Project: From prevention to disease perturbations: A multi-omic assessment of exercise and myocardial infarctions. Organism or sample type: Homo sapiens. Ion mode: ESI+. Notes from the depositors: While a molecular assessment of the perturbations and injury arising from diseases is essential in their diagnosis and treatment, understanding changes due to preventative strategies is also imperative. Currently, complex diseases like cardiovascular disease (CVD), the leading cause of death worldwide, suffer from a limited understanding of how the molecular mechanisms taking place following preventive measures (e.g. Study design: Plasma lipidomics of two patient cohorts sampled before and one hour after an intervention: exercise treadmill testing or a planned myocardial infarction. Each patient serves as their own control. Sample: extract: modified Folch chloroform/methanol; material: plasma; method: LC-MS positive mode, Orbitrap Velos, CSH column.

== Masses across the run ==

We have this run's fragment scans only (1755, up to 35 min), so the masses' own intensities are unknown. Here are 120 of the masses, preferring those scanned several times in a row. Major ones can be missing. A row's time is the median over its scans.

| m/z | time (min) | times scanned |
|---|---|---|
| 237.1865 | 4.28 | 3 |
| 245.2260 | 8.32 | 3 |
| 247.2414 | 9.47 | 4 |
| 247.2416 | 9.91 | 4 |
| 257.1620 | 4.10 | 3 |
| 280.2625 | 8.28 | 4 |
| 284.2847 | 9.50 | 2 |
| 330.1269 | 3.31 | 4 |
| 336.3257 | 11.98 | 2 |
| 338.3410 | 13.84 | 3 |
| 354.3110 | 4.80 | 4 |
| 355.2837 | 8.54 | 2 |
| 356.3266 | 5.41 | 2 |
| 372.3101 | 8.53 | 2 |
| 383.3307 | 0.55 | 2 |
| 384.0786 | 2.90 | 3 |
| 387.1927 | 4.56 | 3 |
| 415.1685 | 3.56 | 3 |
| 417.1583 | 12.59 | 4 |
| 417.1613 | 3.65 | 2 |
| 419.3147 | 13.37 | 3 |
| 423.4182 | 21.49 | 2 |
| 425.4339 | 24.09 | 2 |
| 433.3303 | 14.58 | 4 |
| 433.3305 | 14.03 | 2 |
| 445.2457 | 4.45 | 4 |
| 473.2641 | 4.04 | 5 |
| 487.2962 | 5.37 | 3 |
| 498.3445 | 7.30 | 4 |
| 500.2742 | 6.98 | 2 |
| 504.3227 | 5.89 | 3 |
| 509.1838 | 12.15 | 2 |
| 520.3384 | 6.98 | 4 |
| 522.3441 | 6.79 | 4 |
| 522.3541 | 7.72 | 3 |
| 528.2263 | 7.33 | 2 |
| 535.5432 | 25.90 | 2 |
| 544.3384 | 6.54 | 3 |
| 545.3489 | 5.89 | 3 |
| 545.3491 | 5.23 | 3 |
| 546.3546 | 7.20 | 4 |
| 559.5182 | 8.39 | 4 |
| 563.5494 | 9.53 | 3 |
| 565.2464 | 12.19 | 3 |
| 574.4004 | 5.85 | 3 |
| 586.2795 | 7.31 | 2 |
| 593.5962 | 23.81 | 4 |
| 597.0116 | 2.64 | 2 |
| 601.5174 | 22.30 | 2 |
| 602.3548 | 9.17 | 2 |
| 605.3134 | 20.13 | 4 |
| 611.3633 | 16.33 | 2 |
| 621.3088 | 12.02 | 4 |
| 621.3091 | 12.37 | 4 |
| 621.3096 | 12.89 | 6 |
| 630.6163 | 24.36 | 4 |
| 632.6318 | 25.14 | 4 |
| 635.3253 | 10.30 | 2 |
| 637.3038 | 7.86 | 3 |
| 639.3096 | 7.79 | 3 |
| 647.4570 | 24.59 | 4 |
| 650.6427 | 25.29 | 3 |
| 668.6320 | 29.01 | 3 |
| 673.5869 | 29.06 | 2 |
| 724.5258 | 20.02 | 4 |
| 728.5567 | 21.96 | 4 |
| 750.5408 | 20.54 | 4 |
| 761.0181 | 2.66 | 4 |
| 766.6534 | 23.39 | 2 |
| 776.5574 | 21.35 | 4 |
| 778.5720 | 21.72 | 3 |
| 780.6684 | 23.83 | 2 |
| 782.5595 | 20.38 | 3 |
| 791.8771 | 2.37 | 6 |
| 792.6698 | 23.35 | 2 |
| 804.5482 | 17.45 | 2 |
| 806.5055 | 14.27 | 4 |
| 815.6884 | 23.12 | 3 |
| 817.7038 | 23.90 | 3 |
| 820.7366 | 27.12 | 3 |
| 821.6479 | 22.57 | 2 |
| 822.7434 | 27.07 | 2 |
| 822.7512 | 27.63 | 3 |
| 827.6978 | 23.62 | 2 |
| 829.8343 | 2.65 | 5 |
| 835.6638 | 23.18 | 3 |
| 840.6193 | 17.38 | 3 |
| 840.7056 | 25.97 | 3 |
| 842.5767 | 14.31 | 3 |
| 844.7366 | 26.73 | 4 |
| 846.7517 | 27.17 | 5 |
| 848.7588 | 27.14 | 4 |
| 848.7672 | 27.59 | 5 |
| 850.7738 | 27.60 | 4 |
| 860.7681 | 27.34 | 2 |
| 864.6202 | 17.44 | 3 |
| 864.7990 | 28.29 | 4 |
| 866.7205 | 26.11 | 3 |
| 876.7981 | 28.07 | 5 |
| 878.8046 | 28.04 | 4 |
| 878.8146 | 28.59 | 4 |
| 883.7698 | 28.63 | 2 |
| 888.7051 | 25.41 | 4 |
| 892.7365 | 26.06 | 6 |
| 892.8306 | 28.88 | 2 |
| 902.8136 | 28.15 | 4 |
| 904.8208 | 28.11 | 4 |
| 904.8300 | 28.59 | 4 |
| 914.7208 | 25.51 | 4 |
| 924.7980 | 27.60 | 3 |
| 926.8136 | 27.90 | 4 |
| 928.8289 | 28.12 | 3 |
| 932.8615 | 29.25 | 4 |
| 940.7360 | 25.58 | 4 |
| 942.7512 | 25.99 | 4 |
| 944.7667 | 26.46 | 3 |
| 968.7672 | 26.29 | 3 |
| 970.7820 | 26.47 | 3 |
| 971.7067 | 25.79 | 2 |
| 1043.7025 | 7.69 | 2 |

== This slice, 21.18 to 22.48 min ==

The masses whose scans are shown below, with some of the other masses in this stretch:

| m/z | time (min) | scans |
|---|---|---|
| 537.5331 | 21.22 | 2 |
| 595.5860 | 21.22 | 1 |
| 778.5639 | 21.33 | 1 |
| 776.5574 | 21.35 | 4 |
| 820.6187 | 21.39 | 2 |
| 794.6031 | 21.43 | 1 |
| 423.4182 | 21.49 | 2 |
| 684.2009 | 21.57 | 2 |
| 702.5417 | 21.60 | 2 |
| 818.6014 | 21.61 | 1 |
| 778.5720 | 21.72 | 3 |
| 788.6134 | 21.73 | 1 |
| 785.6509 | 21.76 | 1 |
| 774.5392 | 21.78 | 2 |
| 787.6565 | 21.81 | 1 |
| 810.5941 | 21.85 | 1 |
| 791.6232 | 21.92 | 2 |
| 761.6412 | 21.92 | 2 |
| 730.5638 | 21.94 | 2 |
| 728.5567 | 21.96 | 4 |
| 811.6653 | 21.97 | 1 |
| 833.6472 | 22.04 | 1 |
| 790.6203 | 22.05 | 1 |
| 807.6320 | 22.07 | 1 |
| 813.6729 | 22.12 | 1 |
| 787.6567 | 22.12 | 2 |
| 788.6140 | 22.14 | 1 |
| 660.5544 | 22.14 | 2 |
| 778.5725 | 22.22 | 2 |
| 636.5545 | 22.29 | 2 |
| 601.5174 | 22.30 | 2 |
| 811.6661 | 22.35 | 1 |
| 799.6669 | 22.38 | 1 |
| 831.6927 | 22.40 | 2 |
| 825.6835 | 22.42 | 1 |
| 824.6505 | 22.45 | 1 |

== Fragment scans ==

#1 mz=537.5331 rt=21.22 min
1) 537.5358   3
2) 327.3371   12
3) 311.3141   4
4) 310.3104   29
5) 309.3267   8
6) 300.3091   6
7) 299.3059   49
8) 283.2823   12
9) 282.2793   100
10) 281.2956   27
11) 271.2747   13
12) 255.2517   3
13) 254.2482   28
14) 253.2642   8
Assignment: [M+H]+ of C34H68N2O2; a weak lead is N-[2-(hexadecanoylamino)ethyl]hexadecanamide, CCCCCCCCCCCCCCCC(=O)NCCNC(=O)CCCCCCCCCCCCCCC or something close to it. Confidence 0.56. Class: Fatty Acyls.
Annotated peaks: 253.2642 = C16H33N2+; 254.2482 = C16H32NO+; 271.2747 = C16H35N2O+; 281.2956 = C18H37N2+; 282.2793 = C18H36NO+; 299.3059 = C18H39N2O+; 309.3267 = C20H41N2+; 310.3104 = C20H40NO+; 327.3371 = C20H43N2O+; 537.5358 = precursor

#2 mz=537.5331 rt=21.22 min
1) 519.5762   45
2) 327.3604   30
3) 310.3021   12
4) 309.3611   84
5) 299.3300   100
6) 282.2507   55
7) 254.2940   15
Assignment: The ion is C34H69N2O2+. A better scan would help confirm this.

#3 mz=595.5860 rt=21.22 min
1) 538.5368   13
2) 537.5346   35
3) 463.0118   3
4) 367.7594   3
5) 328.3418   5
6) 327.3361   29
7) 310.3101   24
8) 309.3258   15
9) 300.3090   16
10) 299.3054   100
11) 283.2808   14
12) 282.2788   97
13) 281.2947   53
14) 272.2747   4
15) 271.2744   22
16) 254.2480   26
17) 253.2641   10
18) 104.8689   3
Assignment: Formula candidates: C36H75N4O2+, score 0.17.

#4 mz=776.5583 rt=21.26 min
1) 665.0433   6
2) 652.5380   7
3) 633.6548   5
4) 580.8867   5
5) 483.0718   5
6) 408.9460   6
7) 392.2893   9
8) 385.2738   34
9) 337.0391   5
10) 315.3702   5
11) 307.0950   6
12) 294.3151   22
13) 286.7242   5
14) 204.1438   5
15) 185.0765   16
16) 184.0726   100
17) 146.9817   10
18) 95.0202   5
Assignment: Tentative composition C45H79NO7P+.
Annotated peaks: 184.0726 = C5H15NO4P+; 294.3151 = C20H40N+; 385.2738 = C25H37O3+

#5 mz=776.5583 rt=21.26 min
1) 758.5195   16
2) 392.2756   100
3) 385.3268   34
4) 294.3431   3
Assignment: Tentative composition C45H79NO7P+. A better scan would help confirm this.

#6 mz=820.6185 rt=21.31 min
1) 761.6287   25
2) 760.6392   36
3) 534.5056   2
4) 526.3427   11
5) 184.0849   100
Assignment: Tentative composition C48H87NO7P+. Confidence 0.85. Class: Glycerophospholipids.
Annotated peaks: 526.3427 = C29H51O6P+•

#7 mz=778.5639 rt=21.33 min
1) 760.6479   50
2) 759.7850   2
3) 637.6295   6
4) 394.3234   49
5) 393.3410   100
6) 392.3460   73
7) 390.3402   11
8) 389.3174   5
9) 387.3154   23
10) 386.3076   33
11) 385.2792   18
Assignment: Tentative composition C45H79NO7P+. The selected precursor is its M+2 isotope peak.

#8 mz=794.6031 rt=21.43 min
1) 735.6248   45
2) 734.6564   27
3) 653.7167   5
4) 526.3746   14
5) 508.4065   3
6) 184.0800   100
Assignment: Tentative composition C46H85NO7P+. A better scan would help confirm this.

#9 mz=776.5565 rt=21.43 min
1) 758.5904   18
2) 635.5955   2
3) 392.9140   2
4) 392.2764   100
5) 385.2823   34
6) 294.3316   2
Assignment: Tentative composition C45H79NO7P+.

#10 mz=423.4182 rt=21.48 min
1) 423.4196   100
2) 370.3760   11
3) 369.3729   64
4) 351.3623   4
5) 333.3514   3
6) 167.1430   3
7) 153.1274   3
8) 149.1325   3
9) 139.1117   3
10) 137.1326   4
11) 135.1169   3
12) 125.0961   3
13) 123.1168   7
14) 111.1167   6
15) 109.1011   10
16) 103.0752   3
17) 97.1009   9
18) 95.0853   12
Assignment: Formula candidates: C28H55O2+, score 0.89. The first would be C28H54O2 as [M+H]+. If C28H55O2+: peaks explained: 369.3729 C24H49O2+, 351.3623 C24H47O+, 333.3514 C24H45+, 167.1430 C11H19O+, 153.1274 C10H17O+, 149.1325 C11H17+, 139.1117 C9H15O+, 137.1326 C10H17+, 135.1169 C10H15+, 125.0961 C8H13O+, 123.1168 C9H15+, 111.1167 C8H15+, 109.1011 C8H13+, 97.1009 C7H13+, 95.0853 C7H11+.

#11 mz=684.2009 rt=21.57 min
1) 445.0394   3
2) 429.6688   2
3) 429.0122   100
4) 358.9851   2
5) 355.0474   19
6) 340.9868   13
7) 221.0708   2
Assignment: Reads as siloxane background ion. A better scan would help confirm this. Confidence 0.93.

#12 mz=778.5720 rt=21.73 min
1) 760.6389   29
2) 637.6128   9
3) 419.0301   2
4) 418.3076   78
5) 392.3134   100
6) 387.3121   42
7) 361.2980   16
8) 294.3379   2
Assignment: The ion is C45H81NO7P+. Confidence 0.97. Class: Glycerophospholipids. A better scan would help confirm this.
Annotated peaks: 361.2980 = C23H39NO2+•; 387.3121 = C25H41NO2+•; 418.3076 = C22H45NO4P+

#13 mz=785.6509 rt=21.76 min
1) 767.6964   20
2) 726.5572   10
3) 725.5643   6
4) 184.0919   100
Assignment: Tentative composition C45H90N2O6P+. A better scan would help confirm this. Much of the strong signal is not assigned to this ion.

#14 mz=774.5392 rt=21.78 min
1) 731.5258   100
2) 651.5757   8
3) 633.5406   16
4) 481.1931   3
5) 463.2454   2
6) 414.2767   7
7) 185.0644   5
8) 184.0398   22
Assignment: Tentative composition C43H78NNaO7P+. A better scan would help confirm this.

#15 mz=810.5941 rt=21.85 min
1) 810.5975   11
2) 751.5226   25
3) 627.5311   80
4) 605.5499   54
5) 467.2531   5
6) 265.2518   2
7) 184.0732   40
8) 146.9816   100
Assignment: The ion is C44H86NNaO8P+. A better scan would help confirm this. Confidence 0.92.
Annotated peaks: 146.9816 = C2H5NaO4P+; 467.2531 = C23H41NaO6P+; 605.5499 = C39H73O4+; 627.5311 = C39H72NaO4+; 751.5226 = C41H77NaO8P+ (C3H9N lost); 810.5975 = precursor

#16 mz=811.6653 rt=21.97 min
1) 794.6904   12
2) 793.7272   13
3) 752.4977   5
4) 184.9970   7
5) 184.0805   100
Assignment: Tentative composition C47H92N2O6P+. A better scan would help confirm this.

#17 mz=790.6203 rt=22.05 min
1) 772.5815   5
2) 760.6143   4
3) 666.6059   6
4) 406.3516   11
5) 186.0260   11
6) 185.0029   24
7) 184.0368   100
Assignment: Tentatively the lipid PC 36:1 (C44H86NO8P, [M+H]+). The selected precursor is its M+2 isotope peak. Confidence 0.64.

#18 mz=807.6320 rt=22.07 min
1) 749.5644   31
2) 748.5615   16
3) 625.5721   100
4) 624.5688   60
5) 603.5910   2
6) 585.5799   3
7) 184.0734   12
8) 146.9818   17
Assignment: Tentatively the lipid SM 40:2;O2 (C45H89N2O6P, [M+Na]+). This ion alone may not settle the call. Confidence 0.65.
Annotated peaks: 146.9818 = C2H5NaO4P+; 748.5615 = C42H80NNaO6P+ (C3H9N lost)

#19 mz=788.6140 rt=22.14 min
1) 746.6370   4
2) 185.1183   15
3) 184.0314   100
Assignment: Probably PC 36:1, C44H86NO8P, as [M+H]+. Confidence 0.81.

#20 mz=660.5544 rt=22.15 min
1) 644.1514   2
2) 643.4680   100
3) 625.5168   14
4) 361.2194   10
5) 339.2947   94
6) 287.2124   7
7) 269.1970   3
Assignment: The ion is C41H74NO5+. A better scan would help confirm this.

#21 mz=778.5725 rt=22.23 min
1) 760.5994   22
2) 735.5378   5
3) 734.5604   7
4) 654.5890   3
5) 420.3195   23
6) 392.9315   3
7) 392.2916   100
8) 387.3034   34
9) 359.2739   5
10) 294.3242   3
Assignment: Tentative composition C45H81NO7P+. Confidence 0.59.
Annotated peaks: 359.2739 = C27H35+; 387.3034 = C29H39+; 392.2916 = C20H43NO4P+

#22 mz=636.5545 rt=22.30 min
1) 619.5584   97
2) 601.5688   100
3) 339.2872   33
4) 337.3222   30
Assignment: Tentative composition C39H74NO5+. Much of the strong signal is not assigned to this ion.

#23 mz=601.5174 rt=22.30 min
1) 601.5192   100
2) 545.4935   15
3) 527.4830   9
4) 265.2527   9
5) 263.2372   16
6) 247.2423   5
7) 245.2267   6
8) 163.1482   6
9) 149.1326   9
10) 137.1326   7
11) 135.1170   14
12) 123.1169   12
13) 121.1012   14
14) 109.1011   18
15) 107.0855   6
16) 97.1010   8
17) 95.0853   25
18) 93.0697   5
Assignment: Tentative composition C39H69O4+. Confidence 0.85.
Annotated peaks: 93.0697 = C7H9+; 95.0853 = C7H11+; 97.1010 = C7H13+; 107.0855 = C8H11+; 109.1011 = C8H13+; 121.1012 = C9H13+; 123.1169 = C9H15+; 135.1170 = C10H15+; 137.1326 = C10H17+; 149.1326 = C11H17+; 163.1482 = C12H19+; 245.2267 = C18H29+; 247.2423 = C18H31+; 263.2372 = C18H31O+; 265.2527 = C18H33O+; 527.4830 = C36H63O2+ (C3H6O2 lost); 545.4935 = C36H65O3+ (C3H4O lost); 601.5192 = precursor

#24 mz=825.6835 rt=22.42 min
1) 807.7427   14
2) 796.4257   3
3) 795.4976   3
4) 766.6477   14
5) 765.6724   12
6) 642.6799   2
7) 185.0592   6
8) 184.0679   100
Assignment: Tentative composition C48H94N2O6P+. A better scan would help confirm this.

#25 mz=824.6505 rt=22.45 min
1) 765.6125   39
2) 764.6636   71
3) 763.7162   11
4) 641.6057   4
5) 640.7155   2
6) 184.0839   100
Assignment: The ion is C48H91NO7P+. A better scan would help confirm this. Much of the strong signal is not assigned to this ion.

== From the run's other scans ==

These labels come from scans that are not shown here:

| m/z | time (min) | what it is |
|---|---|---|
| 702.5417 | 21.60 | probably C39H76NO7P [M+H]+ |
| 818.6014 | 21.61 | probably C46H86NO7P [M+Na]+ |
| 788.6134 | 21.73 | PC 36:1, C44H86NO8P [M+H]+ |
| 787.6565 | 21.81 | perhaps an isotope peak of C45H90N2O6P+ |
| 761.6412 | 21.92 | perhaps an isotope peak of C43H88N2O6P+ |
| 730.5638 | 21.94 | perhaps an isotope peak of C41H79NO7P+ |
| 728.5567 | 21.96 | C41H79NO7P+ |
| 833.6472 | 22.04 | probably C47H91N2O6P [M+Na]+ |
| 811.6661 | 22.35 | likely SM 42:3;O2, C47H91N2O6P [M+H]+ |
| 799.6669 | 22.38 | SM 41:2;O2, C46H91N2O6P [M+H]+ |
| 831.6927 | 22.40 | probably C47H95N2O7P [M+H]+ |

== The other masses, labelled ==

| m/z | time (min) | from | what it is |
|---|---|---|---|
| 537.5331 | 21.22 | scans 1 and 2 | tentatively N-[2-(hexadecanoylamino)ethyl]hexadecanamide or an isomer, C34H68N2O2 [M+H]+, usually a lab contaminant |
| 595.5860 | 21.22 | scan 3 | not assigned |
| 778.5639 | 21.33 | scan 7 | perhaps an isotope peak of C45H79NO7P+ |
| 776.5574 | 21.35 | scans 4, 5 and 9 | tentatively C45H79NO7P+ |
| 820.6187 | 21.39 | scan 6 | tentatively C48H87NO7P+ |
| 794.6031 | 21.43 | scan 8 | tentatively C46H85NO7P+ |
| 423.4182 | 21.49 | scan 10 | not assigned |
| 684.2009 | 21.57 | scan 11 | probably a siloxane background ion |
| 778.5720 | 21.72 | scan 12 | probably C45H81NO7P+ |
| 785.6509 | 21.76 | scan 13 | tentatively C45H90N2O6P+ (the spectrum may be mixed) |
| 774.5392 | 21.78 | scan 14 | tentatively C43H78NNaO7P+ |
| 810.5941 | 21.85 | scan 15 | probably C44H86NNaO8P+ |
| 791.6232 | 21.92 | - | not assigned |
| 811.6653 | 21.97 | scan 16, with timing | probably [M+H]+ of the molecule that gives 833.6472 (C47H91N2O6P) |
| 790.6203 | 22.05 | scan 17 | perhaps an isotope peak of C44H87NO8P+ |
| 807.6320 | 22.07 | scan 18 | tentatively SM 40:2;O2, C45H89N2O6P [M+Na]+ |
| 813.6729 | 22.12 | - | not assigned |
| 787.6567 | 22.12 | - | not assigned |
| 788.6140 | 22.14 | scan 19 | likely PC 36:1, C44H86NO8P [M+H]+ |
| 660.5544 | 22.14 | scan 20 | probably C41H74NO5+ |
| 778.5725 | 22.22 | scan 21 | tentatively C45H81NO7P+ |
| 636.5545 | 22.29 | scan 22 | tentatively C39H74NO5+ (the spectrum may be mixed) |
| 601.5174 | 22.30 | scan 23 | tentatively C39H69O4+ |
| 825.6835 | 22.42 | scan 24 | tentatively C48H94N2O6P+ |
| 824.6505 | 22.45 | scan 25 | probably C48H91NO7P+ (the spectrum may be mixed) |

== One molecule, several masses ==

- At 22.04 min, 2 masses probably come from one molecule, C47H91N2O6P: 833.6472 [M+Na]+ and 811.6653 [M+H]+.